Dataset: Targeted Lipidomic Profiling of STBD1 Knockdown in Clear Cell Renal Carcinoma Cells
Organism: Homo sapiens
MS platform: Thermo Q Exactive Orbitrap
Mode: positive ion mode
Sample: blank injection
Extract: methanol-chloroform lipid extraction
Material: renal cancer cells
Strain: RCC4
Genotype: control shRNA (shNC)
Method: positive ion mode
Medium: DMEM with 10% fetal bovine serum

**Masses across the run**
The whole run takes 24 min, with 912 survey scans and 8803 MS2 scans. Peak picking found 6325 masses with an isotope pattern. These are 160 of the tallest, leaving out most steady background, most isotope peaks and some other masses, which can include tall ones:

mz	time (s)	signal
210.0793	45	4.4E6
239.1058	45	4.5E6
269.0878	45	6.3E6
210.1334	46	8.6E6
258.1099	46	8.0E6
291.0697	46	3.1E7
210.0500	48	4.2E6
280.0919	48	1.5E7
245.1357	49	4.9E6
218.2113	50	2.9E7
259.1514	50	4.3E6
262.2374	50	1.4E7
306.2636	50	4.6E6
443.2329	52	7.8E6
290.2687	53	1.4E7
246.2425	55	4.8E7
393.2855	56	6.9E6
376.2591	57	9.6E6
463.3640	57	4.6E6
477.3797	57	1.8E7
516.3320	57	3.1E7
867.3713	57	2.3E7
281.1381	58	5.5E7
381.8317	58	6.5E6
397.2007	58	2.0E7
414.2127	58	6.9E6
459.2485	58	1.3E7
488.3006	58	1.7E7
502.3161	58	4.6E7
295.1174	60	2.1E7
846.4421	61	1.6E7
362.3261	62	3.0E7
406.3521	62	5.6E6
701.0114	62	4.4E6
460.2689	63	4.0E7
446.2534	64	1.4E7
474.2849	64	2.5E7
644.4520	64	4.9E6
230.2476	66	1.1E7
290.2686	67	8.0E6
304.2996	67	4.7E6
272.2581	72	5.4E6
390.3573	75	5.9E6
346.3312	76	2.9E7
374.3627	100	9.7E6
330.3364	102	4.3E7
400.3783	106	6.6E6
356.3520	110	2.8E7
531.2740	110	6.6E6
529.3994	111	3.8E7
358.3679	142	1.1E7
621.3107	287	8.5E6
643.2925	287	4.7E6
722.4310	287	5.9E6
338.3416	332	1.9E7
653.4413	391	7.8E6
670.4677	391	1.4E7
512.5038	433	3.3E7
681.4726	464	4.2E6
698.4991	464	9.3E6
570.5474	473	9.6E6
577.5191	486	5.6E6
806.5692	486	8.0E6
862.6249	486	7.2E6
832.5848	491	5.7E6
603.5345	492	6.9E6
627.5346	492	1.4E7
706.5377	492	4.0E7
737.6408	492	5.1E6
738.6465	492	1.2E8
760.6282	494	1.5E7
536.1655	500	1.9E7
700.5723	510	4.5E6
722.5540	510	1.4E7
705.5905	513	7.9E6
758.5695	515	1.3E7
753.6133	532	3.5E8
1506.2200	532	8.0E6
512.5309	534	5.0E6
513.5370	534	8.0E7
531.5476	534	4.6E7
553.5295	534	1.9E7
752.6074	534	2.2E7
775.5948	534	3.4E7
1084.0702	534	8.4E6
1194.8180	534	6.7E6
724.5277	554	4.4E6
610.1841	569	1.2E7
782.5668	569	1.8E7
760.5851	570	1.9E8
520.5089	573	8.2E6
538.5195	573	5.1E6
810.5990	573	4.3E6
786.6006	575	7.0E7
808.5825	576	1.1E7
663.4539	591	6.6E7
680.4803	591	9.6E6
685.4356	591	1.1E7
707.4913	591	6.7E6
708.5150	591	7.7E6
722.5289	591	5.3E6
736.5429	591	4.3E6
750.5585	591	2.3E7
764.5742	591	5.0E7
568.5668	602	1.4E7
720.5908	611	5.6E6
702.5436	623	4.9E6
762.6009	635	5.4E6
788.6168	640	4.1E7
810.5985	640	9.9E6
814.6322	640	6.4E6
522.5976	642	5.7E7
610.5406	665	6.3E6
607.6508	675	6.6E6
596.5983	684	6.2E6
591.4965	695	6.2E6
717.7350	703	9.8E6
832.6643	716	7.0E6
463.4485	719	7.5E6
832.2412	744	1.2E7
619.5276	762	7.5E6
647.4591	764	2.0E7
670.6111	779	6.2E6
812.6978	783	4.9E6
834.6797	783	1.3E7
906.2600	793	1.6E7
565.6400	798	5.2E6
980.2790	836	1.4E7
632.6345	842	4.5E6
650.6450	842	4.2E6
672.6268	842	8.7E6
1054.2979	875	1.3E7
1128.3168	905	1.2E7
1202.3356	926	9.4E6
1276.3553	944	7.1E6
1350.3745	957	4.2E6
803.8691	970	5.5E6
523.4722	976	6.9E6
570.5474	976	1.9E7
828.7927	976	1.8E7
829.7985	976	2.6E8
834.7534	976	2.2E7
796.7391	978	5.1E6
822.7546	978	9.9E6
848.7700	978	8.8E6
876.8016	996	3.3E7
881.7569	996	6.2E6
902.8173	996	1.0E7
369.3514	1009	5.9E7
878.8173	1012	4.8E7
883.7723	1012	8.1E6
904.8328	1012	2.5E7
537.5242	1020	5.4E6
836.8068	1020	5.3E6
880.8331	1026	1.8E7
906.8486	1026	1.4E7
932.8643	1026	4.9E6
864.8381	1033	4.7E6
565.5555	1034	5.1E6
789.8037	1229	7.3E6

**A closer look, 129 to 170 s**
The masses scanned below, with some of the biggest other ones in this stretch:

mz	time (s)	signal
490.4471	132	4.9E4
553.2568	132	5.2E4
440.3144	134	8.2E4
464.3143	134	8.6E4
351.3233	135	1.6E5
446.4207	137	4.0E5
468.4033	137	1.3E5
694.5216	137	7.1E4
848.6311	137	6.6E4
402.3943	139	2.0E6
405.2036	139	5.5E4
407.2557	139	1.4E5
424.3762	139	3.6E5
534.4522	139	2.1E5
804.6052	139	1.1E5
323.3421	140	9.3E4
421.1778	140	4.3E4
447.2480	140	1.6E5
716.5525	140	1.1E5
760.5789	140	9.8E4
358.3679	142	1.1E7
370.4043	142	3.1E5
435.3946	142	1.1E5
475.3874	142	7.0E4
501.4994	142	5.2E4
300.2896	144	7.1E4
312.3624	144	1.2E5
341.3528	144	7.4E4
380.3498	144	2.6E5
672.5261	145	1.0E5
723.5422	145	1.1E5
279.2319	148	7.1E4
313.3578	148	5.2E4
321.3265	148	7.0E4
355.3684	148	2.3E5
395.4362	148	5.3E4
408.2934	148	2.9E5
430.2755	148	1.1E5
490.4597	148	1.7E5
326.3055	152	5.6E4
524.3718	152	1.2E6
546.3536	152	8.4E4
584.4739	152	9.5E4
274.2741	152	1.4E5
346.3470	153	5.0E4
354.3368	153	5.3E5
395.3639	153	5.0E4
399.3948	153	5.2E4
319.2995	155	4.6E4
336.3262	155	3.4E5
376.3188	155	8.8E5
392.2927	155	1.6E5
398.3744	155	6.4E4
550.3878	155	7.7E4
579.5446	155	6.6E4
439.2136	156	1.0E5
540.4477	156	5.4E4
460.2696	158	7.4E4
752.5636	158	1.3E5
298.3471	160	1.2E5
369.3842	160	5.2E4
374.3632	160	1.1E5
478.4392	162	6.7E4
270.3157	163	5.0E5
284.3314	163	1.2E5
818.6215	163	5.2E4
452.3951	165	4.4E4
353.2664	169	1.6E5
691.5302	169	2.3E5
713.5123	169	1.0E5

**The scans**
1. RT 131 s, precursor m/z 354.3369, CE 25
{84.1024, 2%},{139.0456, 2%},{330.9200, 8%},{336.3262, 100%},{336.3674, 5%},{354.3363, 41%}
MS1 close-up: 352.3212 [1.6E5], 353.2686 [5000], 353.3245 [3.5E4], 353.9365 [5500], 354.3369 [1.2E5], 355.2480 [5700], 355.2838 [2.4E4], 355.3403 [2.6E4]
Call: Ion formula C22H44NO2+; adduct and structure open.

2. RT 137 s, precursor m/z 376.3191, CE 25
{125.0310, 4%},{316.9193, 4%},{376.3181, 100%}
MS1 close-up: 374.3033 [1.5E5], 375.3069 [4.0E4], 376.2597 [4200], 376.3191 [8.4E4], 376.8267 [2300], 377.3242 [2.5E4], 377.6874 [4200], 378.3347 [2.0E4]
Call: Comes out with scan 1, and the two masses fit one molecule, C22H43NO2, as [M+H]+ there and [M+Na]+ here. So this ion is probably C22H43NNaO2+.

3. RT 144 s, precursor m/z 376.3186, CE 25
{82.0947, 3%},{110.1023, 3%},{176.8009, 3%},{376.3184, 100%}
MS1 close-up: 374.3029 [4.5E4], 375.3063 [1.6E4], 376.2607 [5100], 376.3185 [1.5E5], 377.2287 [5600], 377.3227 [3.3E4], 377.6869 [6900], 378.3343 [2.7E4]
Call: This mass peaks at the same time as that of scan 1, and the two masses fit one molecule, C22H43NO2, as [M+H]+ there and [M+Na]+ here. So this ion is probably C22H43NNaO2+.

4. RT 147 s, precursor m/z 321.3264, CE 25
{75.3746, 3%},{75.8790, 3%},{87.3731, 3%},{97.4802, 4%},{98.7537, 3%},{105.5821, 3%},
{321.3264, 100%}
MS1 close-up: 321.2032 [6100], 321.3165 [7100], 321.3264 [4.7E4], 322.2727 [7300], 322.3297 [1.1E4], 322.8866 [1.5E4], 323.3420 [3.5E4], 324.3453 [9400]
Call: Best ion formula, uncertain: C21H41N2+. This scan alone may not settle the call.

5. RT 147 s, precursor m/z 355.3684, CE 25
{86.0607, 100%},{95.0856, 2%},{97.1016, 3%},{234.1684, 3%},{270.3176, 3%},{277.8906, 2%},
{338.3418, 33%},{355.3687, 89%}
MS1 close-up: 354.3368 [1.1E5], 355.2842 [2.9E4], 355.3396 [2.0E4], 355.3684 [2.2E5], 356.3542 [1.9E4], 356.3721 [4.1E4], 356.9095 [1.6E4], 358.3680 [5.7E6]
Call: Likely formula C22H46N2O ([M+H]+, ion C22H47N2O+). Estimated probability 0.75.
Ranked candidates for C22H46N2O [M+H]+: 0.19 CCCCCCCCCCCCCCCCCCNCCCC(N)=O (in silico); 0.13 4-amino-N-octadecylbutanamide, CCCCCCCCCCCCCCCCCCNC(=O)CCCN; 0.68 none of these
Peaks: 86.0607 C4H8NO+; 355.3687 precursor

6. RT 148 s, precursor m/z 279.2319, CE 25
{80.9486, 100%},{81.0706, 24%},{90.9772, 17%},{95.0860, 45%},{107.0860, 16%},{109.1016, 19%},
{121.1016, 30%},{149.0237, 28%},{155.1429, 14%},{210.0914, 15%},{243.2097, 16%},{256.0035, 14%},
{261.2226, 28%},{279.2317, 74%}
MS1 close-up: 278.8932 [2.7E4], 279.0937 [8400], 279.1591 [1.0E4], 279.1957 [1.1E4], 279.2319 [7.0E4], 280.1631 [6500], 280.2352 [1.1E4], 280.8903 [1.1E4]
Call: Ion formula C18H31O2+; adduct and structure open. This scan alone may not settle the call.

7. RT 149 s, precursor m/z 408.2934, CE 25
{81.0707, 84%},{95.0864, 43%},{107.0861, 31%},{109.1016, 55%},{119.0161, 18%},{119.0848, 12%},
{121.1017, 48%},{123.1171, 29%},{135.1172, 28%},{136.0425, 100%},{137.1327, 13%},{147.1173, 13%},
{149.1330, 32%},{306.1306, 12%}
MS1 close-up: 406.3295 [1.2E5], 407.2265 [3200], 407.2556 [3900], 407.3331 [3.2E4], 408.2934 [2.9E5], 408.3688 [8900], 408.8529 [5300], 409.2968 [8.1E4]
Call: Likely formula C24H41NO2S ([M+H]+, ion C24H42NO2S+). Estimated probability 0.96. Class: Prenol lipids.
Ranked candidates for C24H41NO2S [M+H]+: 0.37 COC(=O)C(N)CSCC=C(C)CCC=C(C)CCC=C(C)CCC=C(C)C; 0.04 COC(=O)C(CS)NCC=C(C)CCC=C(C)CCC=C(C)CCC=C(C)C; 0.03 COC(=O)C(N)CSC(C=C(C)CCC=C(C)C)CC=C(C)CCC=C(C)C; 0.56 none of these
Peaks: 81.0707 C6H9+; 95.0864 C7H11+; 107.0861 C8H11+; 109.1016 C8H13+; 119.0161 C4H7O2S+; 121.1017 C9H13+; 123.1171 C9H15+; 135.1172 C10H15+; 136.0425 C4H10NO2S+; 137.1327 C10H17+; 147.1173 C11H15+; 149.1330 C11H17+

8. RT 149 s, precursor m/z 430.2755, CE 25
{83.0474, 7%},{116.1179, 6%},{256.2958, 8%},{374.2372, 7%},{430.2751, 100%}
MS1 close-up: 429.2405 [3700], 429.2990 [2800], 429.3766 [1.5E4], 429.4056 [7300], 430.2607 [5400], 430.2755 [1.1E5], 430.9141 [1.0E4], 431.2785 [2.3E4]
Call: Comes out with scan 7, and the two masses fit one molecule, C24H41NO2S, as [M+H]+ there and [M+Na]+ here. That would make the ion C24H41NNaO2S+.

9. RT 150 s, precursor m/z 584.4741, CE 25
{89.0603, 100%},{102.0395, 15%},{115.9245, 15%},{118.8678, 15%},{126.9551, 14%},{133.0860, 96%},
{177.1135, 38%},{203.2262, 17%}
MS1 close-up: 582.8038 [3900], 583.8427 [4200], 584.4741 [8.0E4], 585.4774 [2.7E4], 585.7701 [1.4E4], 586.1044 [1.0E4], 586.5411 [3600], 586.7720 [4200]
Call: Tentatively CCCCCCCCCCCCCCOCCOCCOCCOCCOCCOCCOCCOCCO or a related isomer (C30H62O9, [M+NH4]+). Estimated probability 0.52. Class: Organooxygen compounds.
Ranked candidates for C30H62O9 [M+NH4]+: 0.45 CCCCCCCCCCCCCCOCCOCCOCCOCCOCCOCCOCCOCCO; 0.55 none of these
Peaks: 89.0603 C4H9O2+; 133.0860 C6H13O3+; 177.1135 C8H17O4+

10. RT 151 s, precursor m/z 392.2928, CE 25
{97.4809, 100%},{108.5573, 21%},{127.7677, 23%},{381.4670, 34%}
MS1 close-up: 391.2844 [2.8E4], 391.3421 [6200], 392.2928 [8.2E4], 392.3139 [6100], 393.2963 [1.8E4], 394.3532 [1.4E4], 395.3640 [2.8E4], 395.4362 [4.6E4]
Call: This mass peaks at the same time as that of scan 1, and the two masses fit one molecule, C22H43NO2, as [M+H]+ there and [M+K]+ here. That would make the ion C22H43KNO2+.

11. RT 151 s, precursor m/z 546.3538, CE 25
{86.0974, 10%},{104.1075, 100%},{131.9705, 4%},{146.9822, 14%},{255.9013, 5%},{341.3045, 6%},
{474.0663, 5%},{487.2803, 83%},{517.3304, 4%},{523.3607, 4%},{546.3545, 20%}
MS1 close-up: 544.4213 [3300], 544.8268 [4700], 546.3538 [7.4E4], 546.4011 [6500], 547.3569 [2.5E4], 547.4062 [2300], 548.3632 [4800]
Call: LPC 18:0, C26H54NO7P, [M+Na]+ (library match). (lysophosphatidylcholine).
Peaks: 86.0974 C5H12N+; 104.1075 C5H14NO+; 146.9822 C2H5NaO4P+; 487.2803 C23H45NaO7P+ (C3H9N lost); 546.3545 precursor

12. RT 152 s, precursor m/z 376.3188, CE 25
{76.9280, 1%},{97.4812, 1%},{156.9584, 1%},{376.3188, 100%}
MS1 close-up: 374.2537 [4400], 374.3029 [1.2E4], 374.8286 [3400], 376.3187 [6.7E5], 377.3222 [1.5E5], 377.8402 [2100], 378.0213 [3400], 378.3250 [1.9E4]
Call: This mass peaks at the same time as that of scan 1, and the two masses fit one molecule, C22H43NO2, as [M+H]+ there and [M+Na]+ here. So this ion is probably C22H43NNaO2+.

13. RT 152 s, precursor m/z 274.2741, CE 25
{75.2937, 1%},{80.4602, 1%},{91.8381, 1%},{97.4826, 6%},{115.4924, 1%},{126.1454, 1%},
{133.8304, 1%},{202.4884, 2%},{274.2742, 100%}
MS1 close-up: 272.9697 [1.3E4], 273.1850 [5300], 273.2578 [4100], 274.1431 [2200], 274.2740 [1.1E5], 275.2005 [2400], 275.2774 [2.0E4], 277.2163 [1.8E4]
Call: Ion formula C16H36NO2+; adduct and structure open. This scan alone may not settle the call.

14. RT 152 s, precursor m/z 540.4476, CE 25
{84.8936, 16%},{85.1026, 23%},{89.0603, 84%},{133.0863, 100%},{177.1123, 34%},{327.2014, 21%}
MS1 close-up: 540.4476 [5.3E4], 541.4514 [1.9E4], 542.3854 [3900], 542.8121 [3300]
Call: Tentatively CCCCCCCCCCCCCCOCCOCCOCCOCCOCCOCCOCCO or a related isomer (C28H58O8, [M+NH4]+). Estimated probability 0.59. Class: Organooxygen compounds.
Peaks: 85.1026 C6H13+

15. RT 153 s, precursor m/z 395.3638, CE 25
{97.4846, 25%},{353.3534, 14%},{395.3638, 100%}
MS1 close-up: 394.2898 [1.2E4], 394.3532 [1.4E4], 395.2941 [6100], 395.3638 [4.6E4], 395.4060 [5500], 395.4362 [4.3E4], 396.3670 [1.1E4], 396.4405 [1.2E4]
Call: Best ion formula, uncertain: C24H47N2O2+. Another ion of the same compound would help confirm this. The spectrum may be mixed.

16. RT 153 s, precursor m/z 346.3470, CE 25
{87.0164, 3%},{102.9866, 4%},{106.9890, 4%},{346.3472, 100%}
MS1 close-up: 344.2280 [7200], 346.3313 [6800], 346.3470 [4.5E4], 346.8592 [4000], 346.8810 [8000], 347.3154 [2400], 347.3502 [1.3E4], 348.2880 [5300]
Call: Best ion formula, uncertain: C24H44N+. This scan alone may not settle the call.

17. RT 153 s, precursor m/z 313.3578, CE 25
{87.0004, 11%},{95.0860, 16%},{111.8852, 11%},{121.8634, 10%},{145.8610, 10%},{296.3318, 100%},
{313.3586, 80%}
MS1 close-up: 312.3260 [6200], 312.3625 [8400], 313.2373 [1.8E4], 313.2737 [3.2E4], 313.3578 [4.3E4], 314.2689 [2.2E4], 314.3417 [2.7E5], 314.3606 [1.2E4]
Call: Ion formula C20H45N2+; adduct and structure open. Estimated probability 0.94. Class: Organonitrogen compounds.
Peaks: 95.0860 C7H11+; 296.3318 C20H42N+ (NH3 lost); 313.3586 precursor

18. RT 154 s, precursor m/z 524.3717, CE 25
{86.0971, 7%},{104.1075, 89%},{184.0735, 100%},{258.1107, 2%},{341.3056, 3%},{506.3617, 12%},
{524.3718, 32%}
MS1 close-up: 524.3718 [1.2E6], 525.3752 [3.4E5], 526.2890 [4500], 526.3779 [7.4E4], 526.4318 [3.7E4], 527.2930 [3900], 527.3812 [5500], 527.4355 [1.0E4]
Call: Comes out with scan 11, and together they fit one molecule, C26H54NO7P, as [M+Na]+ there and [M+H]+ here. Lipid: LPC 18:0 (C26H54NO7P, [M+H]+).
Peaks: 86.0971 C5H12N+; 104.1075 C5H14NO+; 184.0735 C5H15NO4P+; 506.3617 C26H53NO6P+ (H2O lost); 524.3718 precursor

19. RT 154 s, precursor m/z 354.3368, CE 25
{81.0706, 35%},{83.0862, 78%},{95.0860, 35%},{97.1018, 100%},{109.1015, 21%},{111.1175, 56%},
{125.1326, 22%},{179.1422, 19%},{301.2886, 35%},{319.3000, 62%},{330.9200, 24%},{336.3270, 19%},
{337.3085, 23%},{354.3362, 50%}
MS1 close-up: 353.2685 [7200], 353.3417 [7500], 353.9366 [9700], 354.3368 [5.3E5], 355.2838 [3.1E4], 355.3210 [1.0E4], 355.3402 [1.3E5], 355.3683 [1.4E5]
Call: Ion formula C22H44NO2+; adduct and structure open. Estimated probability 0.96.
Peaks: 81.0706 C6H9+; 83.0862 C6H11+; 95.0860 C7H11+; 97.1018 C7H13+; 109.1015 C8H13+; 111.1175 C8H15+; 125.1326 C9H17+; 319.3000 C22H39O+ (H2O + NH3 lost); 336.3270 C22H42NO+ (H2O lost); 354.3362 precursor

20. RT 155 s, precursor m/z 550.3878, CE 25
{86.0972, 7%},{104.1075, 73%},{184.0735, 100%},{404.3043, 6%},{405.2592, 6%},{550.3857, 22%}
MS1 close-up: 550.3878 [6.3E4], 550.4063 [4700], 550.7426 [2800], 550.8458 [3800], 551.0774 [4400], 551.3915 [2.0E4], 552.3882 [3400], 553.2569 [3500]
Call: [M+H]+ of LPC 20:1, C28H56NO7P (rule-based lipid annotation).
Peaks: 86.0972 C5H12N+; 104.1075 C5H14NO+; 184.0735 C5H15NO4P+; 550.3857 precursor

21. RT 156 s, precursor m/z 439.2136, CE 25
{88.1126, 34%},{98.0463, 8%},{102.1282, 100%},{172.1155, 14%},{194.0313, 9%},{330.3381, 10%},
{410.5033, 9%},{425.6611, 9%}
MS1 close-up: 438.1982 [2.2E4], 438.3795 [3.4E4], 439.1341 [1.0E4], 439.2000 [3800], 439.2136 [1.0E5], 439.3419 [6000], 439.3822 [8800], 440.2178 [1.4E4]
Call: Small ions: 102.1282 C6H16N+, 88.1126 C5H14N+.

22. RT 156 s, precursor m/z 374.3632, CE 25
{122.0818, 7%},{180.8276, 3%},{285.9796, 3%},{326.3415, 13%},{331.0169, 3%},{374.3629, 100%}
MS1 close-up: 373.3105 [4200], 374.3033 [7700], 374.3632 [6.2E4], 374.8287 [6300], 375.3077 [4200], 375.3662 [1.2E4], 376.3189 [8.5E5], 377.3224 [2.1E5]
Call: Best ion formula, uncertain: C22H48NO3+. This scan alone may not settle the call.

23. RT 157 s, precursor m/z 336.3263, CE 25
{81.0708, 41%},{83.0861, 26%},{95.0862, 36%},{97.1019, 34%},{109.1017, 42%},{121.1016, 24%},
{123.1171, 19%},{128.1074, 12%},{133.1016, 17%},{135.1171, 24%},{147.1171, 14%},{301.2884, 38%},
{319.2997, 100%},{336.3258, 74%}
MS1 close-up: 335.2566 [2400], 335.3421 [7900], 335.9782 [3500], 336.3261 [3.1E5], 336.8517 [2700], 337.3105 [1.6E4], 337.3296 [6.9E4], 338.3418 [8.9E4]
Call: This mass peaks at the same time as that of scan 1, and together they fit one molecule, C22H43NO2, as [M+H]+ there and [M+H-H2O]+ here. The ion is then C22H42NO+.
Peaks: 81.0708 C6H9+; 83.0861 C6H11+; 95.0862 C7H11+; 97.1019 C7H13+; 109.1017 C8H13+; 121.1016 C9H13+; 123.1171 C9H15+; 128.1074 C7H14NO+; 133.1016 C10H13+; 135.1171 C10H15+; 147.1171 C11H15+; 336.3258 precursor

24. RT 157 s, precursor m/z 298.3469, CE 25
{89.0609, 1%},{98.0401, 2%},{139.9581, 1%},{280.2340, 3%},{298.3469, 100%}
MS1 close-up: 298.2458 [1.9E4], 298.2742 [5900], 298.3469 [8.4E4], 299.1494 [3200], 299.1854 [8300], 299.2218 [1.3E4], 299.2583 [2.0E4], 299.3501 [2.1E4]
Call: Best ion formula, uncertain: C20H44N+.

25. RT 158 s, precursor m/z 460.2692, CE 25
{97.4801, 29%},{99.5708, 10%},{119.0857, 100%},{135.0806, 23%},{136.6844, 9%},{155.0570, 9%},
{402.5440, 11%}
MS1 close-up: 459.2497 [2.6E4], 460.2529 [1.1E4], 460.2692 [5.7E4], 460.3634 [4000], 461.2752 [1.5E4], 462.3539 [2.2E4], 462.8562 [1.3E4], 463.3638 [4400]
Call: Best ion formula, uncertain: C26H38NO6+. Estimated probability 0.59.
Ranked candidates for C26H37NO6 [M+H]+: 0.11 Militarinone A, CCC(C)CC(C)C=C(C)C=CC=CC(=O)c1c(O)c(C2(O)CCC(O)CC2)cn(O)c1=O; 0.89 none of these
Peaks: 119.0857 C9H11+; 135.0806 C9H11O+

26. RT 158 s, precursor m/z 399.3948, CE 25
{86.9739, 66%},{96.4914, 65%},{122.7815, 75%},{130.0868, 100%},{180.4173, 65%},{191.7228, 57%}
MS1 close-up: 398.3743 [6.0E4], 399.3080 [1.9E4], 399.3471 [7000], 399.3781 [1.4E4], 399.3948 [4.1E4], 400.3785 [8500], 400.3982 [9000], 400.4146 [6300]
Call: Ion formula C24H51N2O2+; adduct and structure open. This scan alone may not settle the call. The spectrum may be mixed.

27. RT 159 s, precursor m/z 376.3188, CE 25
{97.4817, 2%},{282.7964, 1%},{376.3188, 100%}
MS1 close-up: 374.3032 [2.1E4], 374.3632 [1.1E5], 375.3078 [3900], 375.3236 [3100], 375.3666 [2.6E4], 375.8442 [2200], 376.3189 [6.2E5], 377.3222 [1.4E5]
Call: This mass peaks at the same time as that of scan 1, and the two masses fit one molecule, C22H43NO2, as [M+H]+ there and [M+Na]+ here. So this ion is probably C22H43NNaO2+.

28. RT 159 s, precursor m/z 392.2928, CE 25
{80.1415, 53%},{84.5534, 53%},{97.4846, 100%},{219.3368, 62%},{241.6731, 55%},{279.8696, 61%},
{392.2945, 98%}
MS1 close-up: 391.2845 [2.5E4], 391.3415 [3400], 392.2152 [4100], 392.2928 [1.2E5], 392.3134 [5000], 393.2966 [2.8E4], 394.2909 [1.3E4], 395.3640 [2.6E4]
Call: This mass peaks at the same time as that of scan 1, and the two masses fit one molecule, C22H43NO2, as [M+H]+ there and [M+K]+ here. So this ion is probably C22H43KNO2+.

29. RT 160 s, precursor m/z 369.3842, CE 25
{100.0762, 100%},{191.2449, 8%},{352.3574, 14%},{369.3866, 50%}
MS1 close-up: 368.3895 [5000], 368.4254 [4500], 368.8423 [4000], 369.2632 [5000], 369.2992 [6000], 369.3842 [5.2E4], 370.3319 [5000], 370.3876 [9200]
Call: Ion formula C23H49N2O+; adduct and structure open. Estimated probability 0.99.
Ranked candidates for C23H48N2O [M+H]+: 0.07 N-[2-[heptadecyl(methyl)amino]ethyl]-N-methylacetamide, CCCCCCCCCCCCCCCCCN(C)CCN(C)C(C)=O; 0.03 4-amino-N-octadecylpentanamide, CCCCCCCCCCCCCCCCCCNC(=O)CCC(C)N; 0.90 none of these
Peaks: 100.0762 C5H10NO+; 369.3866 precursor

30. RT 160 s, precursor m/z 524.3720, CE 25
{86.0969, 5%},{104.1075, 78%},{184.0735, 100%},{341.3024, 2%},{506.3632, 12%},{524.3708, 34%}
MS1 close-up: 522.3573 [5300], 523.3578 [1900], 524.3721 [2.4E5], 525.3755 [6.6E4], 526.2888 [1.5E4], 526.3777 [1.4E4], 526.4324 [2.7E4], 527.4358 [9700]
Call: Appears at about the same time as scan 11, and the two masses fit one molecule, C26H54NO7P, as [M+Na]+ there and [M+H]+ here. [M+H]+ of LPC 18:0, C26H54NO7P (rule-based lipid annotation).
Peaks: 86.0969 C5H12N+; 104.1075 C5H14NO+; 184.0735 C5H15NO4P+; 506.3632 C26H53NO6P+ (H2O lost); 524.3708 precursor

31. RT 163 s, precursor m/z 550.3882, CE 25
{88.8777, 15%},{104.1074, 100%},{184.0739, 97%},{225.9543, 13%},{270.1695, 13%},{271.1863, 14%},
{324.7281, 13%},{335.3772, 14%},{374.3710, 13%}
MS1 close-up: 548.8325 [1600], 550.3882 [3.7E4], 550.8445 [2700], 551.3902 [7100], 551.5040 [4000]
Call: Lipid: LPC 20:1 (C28H56NO7P, [M+H]+).
Peaks: 104.1074 C5H14NO+; 184.0739 C5H15NO4P+

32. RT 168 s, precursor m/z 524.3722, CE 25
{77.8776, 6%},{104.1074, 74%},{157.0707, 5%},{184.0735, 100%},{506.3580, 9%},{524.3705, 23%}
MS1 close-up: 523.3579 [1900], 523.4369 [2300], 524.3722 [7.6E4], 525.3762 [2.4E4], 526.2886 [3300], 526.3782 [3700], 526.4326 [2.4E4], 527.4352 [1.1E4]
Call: This mass peaks at the same time as that of scan 11, and together they fit one molecule, C26H54NO7P, as [M+Na]+ there and [M+H]+ here. Lipid: LPC 18:0 (C26H54NO7P, [M+H]+).
Peaks: 104.1074 C5H14NO+; 184.0735 C5H15NO4P+; 524.3705 precursor

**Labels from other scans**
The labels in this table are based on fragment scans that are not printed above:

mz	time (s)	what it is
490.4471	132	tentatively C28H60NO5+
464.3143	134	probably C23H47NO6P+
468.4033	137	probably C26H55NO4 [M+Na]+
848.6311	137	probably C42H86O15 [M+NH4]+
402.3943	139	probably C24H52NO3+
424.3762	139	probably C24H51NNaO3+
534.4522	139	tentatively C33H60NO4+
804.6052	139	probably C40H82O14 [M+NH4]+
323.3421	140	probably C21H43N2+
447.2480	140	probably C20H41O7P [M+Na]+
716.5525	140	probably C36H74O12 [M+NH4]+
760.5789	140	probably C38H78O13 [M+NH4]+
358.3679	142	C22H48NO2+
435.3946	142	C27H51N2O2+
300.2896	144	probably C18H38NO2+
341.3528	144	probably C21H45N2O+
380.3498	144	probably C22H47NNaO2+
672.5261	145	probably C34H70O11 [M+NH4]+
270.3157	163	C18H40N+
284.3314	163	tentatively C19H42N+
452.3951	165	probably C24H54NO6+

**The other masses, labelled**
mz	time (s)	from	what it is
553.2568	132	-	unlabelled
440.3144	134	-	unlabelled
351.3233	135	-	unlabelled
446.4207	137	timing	probably [M+H]+ of the molecule that gives 468.4033 (C26H55NO4)
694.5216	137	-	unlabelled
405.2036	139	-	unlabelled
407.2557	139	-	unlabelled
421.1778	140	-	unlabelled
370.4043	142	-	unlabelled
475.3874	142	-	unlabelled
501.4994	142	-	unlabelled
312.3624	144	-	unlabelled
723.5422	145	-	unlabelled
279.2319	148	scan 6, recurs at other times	probably C18H31O2+ (perhaps background, or a peak's tail)
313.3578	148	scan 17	C20H45N2+
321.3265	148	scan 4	tentatively C21H41N2+
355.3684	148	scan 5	probably C22H46N2O [M+H]+
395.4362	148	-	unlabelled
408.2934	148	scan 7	probably C24H41NO2S [M+H]+
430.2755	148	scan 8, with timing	probably [M+Na]+ of the molecule that gives 408.2934 (C24H41NO2S)
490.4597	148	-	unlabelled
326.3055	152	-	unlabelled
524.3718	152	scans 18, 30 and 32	LPC 18:0, C26H54NO7P [M+H]+
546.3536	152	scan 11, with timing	probably [M+Na]+ of the molecule that gives 524.3718 (LPC 18:0)
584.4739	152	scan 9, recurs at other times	tentatively CCCCCCCCCCCCCCOCCOCCOCCOCCOCCOCCOCCOCCO or an isomer, C30H62O9 [M+NH4]+, usually a lab contaminant (perhaps background, or a peak's tail)
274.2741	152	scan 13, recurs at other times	probably C16H36NO2+ (perhaps background, or a peak's tail)
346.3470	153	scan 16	tentatively C24H44N+
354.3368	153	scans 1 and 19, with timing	probably [M+H]+ of the molecule that gives 376.3188 (C22H43NO2)
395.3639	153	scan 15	tentatively C24H47N2O2+ (the spectrum may be mixed)
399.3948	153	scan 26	probably C24H51N2O2+ (the spectrum may be mixed)
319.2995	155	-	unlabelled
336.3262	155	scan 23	C22H42NO+
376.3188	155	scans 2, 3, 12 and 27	probably C22H43NNaO2+, which with 354.3368 and 392.2927 fits [M+Na]+ of C22H43NO2
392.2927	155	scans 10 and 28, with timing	probably [M+K]+ of the molecule that gives 376.3188 (C22H43NO2)
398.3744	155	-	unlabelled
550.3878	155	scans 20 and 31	LPC 20:1, C28H56NO7P [M+H]+
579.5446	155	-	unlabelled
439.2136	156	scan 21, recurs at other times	unlabelled (perhaps background, or a peak's tail)
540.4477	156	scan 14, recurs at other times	tentatively CCCCCCCCCCCCCCOCCOCCOCCOCCOCCOCCOCCO or an isomer, C28H58O8 [M+NH4]+, usually a lab contaminant (perhaps background, or a peak's tail)
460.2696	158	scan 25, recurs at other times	tentatively C26H38NO6+ (perhaps background, or a peak's tail)
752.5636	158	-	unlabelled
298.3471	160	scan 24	tentatively C20H44N+
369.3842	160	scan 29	C23H49N2O+
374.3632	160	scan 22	tentatively C22H48NO3+
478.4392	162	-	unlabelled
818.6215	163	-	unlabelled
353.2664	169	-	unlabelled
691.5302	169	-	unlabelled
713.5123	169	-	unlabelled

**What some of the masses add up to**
- At 137 s, 2 masses probably come from one molecule, C26H55NO4: 468.4033 [M+Na]+ and 446.4207 [M+H]+.
- At 148 s, 2 masses probably come from one molecule, C24H41NO2S: 408.2934 [M+H]+ and 430.2755 [M+Na]+.
- At 152 s, 2 masses probably come from one molecule, LPC 18:0 (C26H54NO7P): 524.3718 [M+H]+ and 546.3536 [M+Na]+.
- At 155 s, 3 masses probably come from one molecule, C22H43NO2: 376.3188 [M+Na]+, 354.3368 [M+H]+ and 392.2927 [M+K]+.